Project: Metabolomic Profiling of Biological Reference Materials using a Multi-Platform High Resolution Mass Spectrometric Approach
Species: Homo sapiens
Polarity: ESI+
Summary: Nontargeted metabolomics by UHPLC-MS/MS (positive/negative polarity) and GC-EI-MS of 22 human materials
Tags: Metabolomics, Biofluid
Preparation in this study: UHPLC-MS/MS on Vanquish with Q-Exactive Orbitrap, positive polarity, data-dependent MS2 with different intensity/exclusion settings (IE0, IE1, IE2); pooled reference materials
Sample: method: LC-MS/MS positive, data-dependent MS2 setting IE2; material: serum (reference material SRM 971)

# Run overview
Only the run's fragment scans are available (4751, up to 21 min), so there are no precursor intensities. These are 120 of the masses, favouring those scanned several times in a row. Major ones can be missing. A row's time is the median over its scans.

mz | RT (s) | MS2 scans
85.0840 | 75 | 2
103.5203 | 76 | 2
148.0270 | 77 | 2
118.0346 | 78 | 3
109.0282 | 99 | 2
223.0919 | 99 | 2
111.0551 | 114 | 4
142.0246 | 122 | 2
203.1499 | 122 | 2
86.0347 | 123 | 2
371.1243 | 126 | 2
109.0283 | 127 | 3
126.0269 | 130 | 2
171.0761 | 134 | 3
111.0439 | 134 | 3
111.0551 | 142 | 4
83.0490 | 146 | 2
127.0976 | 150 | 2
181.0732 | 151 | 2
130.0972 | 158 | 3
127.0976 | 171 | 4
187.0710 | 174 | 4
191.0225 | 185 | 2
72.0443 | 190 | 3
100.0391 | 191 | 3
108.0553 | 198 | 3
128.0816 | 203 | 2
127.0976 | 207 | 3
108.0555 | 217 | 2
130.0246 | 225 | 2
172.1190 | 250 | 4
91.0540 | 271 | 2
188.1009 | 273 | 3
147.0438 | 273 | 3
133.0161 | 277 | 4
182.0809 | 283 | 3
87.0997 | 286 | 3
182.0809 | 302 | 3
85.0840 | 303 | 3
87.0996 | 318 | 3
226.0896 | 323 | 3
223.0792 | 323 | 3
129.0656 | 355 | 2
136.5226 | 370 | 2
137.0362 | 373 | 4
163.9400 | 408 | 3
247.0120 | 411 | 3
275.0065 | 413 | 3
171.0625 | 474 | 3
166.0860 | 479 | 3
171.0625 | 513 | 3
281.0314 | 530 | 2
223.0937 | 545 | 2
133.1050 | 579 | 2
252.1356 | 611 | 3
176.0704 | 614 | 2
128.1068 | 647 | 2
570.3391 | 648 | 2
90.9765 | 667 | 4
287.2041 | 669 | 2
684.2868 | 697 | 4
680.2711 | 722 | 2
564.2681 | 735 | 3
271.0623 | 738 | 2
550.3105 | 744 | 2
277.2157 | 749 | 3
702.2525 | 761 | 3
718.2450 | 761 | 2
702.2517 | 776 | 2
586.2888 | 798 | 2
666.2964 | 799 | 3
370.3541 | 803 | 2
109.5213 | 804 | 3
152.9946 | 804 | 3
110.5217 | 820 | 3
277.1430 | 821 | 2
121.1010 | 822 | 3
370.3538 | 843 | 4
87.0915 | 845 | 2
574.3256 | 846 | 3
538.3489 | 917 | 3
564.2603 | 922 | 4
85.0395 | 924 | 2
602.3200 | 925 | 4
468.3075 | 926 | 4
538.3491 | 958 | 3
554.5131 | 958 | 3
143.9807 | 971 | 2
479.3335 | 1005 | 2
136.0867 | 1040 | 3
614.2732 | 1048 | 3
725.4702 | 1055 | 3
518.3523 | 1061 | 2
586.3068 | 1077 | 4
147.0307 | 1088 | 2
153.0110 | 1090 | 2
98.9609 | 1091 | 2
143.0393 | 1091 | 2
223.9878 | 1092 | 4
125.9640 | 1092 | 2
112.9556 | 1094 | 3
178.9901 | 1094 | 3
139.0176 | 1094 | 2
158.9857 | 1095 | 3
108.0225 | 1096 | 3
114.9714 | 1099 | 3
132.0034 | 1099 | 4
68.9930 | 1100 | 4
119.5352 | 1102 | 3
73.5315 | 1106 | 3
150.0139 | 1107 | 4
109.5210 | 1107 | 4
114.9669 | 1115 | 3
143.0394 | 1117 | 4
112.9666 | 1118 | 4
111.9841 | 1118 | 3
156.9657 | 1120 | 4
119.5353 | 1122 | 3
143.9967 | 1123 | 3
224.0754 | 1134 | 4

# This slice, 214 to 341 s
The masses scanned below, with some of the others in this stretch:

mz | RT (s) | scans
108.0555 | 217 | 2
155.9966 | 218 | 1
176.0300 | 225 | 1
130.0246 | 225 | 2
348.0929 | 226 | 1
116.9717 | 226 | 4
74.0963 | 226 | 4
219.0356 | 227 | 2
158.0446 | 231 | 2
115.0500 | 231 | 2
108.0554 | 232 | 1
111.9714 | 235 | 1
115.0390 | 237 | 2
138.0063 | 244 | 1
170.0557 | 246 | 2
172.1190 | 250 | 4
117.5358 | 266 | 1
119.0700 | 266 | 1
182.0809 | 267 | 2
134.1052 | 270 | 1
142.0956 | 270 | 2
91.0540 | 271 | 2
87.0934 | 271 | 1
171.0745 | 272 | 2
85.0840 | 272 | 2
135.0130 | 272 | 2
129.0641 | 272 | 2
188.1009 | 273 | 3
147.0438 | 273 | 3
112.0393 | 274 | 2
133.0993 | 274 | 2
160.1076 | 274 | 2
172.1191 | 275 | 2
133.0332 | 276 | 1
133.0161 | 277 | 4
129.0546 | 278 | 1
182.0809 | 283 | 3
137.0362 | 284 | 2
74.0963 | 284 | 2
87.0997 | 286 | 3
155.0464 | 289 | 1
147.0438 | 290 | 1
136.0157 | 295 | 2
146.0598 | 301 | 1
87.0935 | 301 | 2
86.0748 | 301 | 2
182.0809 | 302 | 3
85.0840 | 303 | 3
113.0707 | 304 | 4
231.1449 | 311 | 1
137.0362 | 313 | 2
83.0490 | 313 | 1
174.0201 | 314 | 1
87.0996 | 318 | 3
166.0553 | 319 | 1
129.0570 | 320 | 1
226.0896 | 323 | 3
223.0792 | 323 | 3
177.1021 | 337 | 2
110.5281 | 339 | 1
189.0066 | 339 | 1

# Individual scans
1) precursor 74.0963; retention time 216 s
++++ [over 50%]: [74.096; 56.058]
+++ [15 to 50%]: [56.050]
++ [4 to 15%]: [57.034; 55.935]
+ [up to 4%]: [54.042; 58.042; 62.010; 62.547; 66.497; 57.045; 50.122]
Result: Composition C4H12N+; not identified further.

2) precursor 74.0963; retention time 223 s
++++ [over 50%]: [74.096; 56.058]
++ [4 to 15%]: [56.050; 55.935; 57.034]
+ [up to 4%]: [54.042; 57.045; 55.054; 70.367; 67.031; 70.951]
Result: Composition C4H12N+; not identified further.

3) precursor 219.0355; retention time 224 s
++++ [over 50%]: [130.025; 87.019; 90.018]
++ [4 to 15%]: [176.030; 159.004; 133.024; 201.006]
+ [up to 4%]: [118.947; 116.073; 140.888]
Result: Ion C5H7N4O6+, likely [M+H]+ of C5H6N4O6; structure open. Class: Carboxylic acids and derivatives.
Assigned peaks:
- 176.030 = C4H6N3O5+
- 159.004 = C4H3N2O5+
- 133.024 = C3H5N2O4+
- 130.025 = C3H4N3O3+
- 90.018 = C2H4NO3+
- 87.019 = C2H3N2O2+
Ranked candidates for C5H6N4O6 [M+H]+:
- NC(=O)NC(=O)NC(=O)NC(=O)C(=O)O (in silico) 0.14
- none of these 0.86

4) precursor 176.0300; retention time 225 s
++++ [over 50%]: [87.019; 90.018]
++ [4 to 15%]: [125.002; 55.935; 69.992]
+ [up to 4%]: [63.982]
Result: Best ion formula, uncertain: C4H6N3O5+. Possibly formed in the source.
Assigned peaks:
- 90.018 = C2H4NO3+
- 87.019 = C2H3N2O2+
- 69.992 = C2NO2+

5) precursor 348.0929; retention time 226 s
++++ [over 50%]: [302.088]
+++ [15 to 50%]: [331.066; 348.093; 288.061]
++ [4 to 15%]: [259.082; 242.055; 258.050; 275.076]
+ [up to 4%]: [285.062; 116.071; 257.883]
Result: Ion C14H14N5O6+, likely [M+H]+ of C14H13N5O6; structure open.
Assigned peaks:
- 348.093 = C14H14N5O6+ precursor
- 331.066 = C14H11N4O6+
- 302.088 = C13H12N5O4+
- 288.061 = C13H10N3O5+
- 275.076 = C12H11N4O4+
- 259.082 = C12H11N4O3+
- 258.050 = C12H8N3O4+

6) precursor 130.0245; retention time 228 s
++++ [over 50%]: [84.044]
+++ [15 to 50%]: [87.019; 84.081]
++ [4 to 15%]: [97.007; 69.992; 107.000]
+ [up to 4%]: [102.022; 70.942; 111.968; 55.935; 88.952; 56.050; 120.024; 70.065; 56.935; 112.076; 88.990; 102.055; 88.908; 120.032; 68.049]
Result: Composition C3H4N3O3+; not identified further. Possibly formed in the source. Some main peaks are unassigned, so the spectrum may be mixed.

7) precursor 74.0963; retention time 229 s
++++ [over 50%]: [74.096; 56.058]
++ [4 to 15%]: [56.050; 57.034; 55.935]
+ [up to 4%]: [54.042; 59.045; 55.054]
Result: Composition C4H12N+; not identified further.

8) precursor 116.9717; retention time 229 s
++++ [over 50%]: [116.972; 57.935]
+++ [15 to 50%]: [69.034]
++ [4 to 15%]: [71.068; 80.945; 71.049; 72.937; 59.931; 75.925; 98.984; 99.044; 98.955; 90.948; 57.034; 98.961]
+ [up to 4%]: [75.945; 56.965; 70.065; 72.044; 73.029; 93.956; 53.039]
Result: Reads as inorganic or metal-containing ion.

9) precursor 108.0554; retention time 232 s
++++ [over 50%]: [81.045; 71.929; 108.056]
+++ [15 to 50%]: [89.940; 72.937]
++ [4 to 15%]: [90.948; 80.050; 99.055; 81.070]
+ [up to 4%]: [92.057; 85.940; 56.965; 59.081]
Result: Ion C5H6N3+, likely [M+H]+ of C5H5N3; structure open.

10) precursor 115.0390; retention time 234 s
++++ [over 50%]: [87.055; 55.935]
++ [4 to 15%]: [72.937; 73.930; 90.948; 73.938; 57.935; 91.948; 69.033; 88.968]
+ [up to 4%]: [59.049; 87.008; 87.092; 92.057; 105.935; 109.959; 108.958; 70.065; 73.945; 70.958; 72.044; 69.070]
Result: Composition C5H7O3+; not identified further. This scan alone may not settle the call. Some main peaks are unassigned, so the spectrum may be mixed.

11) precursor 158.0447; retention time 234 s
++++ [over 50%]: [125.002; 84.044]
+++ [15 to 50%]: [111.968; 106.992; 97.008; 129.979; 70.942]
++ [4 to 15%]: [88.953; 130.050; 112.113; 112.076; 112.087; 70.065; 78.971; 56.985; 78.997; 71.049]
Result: Composition C6H8NO4+; not identified further. Some main peaks are unassigned, so the spectrum may be mixed.

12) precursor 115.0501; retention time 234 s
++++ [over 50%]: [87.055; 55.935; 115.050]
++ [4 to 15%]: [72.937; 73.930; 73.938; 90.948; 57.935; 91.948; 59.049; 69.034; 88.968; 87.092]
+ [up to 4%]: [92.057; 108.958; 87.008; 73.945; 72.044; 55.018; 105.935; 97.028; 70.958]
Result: Ion C4H7N2O2+, likely [M+H]+ of C4H6N2O2; structure open.

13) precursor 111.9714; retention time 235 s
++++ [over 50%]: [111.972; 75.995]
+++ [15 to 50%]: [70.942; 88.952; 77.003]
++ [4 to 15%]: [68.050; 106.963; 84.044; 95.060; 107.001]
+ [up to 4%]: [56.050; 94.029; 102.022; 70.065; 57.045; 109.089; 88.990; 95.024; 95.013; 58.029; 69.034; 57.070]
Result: Precursor loses HCl to 75.995.

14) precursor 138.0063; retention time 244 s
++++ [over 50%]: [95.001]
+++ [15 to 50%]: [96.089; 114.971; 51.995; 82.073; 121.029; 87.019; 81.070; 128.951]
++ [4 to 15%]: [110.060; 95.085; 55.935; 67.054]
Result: Precursor loses HNCO to 95.001.

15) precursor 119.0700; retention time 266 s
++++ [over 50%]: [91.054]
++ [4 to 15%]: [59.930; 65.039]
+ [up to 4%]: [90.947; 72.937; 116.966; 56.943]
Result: Best ion formula, uncertain: C5H11O3+. This ion alone may not settle the call. Some main peaks are unassigned, so the spectrum may be mixed.

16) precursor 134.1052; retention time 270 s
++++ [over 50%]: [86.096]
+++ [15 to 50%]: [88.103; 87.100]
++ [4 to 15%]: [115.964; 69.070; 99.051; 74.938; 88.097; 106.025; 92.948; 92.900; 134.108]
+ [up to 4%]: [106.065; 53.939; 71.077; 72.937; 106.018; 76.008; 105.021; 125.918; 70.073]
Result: Fragments with one fitting formula: 86.096 C5H12N+, 69.070 C5H9+. Commonly read as 86.096 (leucine or isoleucine immonium), though other structures fit.

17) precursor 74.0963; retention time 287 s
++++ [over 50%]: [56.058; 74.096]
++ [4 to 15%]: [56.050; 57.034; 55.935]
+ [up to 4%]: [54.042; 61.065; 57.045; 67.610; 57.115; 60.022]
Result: Composition C4H12N+; not identified further.

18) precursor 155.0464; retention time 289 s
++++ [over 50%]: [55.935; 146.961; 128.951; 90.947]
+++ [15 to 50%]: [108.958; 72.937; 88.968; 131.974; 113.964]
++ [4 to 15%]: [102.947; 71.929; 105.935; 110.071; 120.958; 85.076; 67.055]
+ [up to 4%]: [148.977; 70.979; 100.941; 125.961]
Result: Reads as inorganic or metal-containing ion.

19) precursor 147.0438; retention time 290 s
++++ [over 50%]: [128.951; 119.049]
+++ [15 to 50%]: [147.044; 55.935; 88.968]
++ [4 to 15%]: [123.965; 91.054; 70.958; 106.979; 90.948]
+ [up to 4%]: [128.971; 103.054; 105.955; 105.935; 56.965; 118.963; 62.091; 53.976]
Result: Composition C9H7O2+; not identified further. Possibly formed in the source.

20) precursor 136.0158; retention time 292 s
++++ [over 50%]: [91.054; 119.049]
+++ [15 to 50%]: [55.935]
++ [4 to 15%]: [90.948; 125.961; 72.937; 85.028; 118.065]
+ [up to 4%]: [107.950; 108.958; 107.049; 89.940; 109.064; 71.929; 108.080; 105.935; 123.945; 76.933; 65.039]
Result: Reads as inorganic or metal-containing ion. This scan alone may not settle the call.

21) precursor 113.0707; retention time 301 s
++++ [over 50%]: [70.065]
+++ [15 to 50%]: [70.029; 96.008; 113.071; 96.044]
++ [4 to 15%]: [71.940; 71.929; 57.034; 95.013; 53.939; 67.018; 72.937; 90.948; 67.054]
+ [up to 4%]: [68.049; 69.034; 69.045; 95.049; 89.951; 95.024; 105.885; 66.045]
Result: Composition C5H9N2O+; not identified further.
Assigned peaks:
- 113.071 = C5H9N2O+ precursor
- 96.044 = C5H6NO+
- 70.065 = C4H8N+
- 70.029 = C3H4NO+
- 67.018 = C4H3O+
- 57.034 = C3H5O+
Ranked candidates for C5H8N2O [M+H]+:
- 4,5-dimethyl-1,5-dihydroimidazol-2-one, CC1=NC(=O)NC1C 0.28
- 4-methyl-5,6-dihydro-1H-pyrimidin-2-one, CC1=NC(=O)NCC1 0.11
- 2,4-dimethyl-1,2-dihydroimidazol-5-one, CC1=NC(C)NC1=O 0.08
- 2-methyl-2,3-dihydro-1H-pyrimidin-4-one, CC1NC=CC(=O)N1 0.06
- none of these 0.47

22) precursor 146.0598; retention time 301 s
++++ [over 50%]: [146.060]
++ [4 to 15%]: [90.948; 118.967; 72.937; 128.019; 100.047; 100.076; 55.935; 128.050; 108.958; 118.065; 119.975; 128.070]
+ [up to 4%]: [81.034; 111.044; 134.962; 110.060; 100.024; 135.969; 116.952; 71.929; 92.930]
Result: Best ion formula, uncertain: C9H8NO+.

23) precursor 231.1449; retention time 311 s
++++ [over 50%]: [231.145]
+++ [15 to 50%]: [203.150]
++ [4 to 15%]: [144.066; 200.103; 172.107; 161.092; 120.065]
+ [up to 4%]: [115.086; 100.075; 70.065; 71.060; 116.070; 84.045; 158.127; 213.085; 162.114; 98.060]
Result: Ion C9H19N4O3+, likely [M+H]+ of C9H18N4O3; structure open. Class: Carboxylic acids and derivatives.
Assigned peaks:
- 231.145 = C9H19N4O3+ precursor
- 203.150 = C8H19N4O2+
- 200.103 = C8H14N3O3+
- 172.107 = C7H14N3O2+
- 161.092 = C6H13N2O3+
- 144.066 = C6H10NO3+
- 120.065 = C4H10NO3+
- 116.070 = C5H10NO2+
- 115.086 = C5H11N2O+
- 100.075 = C5H10NO+
- 98.060 = C5H8NO+
- 84.045 = C4H6NO+
- 71.060 = C3H7N2+
- 70.065 = C4H8N+
Ranked candidates for C9H18N4O3 [M+H]+:
- CN=C(NC)NCCCC(NC=O)C(=O)O (in silico) 0.16
- none of these 0.84

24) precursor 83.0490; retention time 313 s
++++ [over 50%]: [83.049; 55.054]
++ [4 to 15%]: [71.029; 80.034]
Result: Ion C5H7O+, likely [M+H]+ of C5H6O; structure open.
Assigned peaks:
- 83.049 = C5H7O+ precursor
- 55.054 = C4H7+
Ranked candidates for C5H6O [M+H]+:
- 3-methylcyclopropene-1-carbaldehyde, CC1C=C1C=O 0.08
- 2-ethenylcyclopropan-1-one, C=CC1CC1=O 0.03
- 2-Methylfuran, Cc1ccco1 0.03
- none of these 0.86

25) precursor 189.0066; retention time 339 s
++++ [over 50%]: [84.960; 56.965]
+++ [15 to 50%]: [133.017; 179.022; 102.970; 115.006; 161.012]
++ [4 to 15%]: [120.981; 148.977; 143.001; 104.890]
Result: Reads as calcium adduct ion (CaC5H9O5+).

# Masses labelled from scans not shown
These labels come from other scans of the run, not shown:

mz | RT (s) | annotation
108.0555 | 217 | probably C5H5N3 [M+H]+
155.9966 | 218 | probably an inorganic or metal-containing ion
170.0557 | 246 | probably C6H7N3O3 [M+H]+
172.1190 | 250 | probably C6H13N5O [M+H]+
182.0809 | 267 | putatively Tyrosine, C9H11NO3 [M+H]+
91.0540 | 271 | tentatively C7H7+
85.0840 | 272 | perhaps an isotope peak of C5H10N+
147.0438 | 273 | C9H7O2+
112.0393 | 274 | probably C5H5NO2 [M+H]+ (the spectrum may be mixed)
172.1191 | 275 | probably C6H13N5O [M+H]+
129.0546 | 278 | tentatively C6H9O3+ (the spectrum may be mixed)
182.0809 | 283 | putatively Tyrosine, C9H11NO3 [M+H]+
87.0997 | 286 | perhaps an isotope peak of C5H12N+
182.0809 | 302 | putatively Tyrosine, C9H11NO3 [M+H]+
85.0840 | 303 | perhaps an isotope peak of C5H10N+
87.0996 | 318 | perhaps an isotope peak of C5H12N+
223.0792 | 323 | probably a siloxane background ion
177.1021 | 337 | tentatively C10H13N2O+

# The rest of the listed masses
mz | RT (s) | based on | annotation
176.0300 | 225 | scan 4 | tentatively C4H6N3O5+
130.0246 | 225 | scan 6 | probably C3H4N3O3+ (the spectrum may be mixed)
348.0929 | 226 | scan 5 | probably C14H13N5O6 [M+H]+
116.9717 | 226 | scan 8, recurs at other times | probably an inorganic or metal-containing ion (perhaps background, or a peak's tail)
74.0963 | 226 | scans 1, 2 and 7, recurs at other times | probably C4H12N+ (perhaps background, or a peak's tail)
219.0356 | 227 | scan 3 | probably C5H6N4O6 [M+H]+
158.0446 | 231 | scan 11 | probably C6H8NO4+ (the spectrum may be mixed)
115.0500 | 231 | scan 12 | probably C4H6N2O2 [M+H]+
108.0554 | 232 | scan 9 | probably C5H5N3 [M+H]+
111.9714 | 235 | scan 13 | unassigned
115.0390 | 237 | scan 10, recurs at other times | probably C5H7O3+ (the spectrum may be mixed) (perhaps background, or a peak's tail)
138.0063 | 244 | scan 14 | unassigned
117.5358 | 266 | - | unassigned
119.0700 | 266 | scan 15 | tentatively C5H11O3+ (the spectrum may be mixed)
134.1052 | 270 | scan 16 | unassigned
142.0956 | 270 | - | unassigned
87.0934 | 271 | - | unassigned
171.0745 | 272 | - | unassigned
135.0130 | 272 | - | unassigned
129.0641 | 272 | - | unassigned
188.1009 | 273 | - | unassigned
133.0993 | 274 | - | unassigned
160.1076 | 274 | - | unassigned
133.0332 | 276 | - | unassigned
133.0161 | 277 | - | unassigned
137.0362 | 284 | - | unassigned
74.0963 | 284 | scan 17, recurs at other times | probably C4H12N+ (perhaps background, or a peak's tail)
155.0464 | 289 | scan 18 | probably an inorganic or metal-containing ion
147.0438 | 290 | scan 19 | probably C9H7O2+
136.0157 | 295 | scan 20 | probably an inorganic or metal-containing ion
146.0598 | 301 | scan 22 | tentatively C9H8NO+
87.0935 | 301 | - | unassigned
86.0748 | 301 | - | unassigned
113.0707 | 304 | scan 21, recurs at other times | C5H9N2O+ (perhaps background, or a peak's tail)
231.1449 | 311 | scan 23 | probably C9H18N4O3 [M+H]+
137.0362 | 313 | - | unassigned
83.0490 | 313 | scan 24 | probably C5H6O [M+H]+
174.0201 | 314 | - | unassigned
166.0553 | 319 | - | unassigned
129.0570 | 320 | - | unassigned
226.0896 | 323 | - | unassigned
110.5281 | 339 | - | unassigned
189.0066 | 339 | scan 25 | probably a calcium adduct ion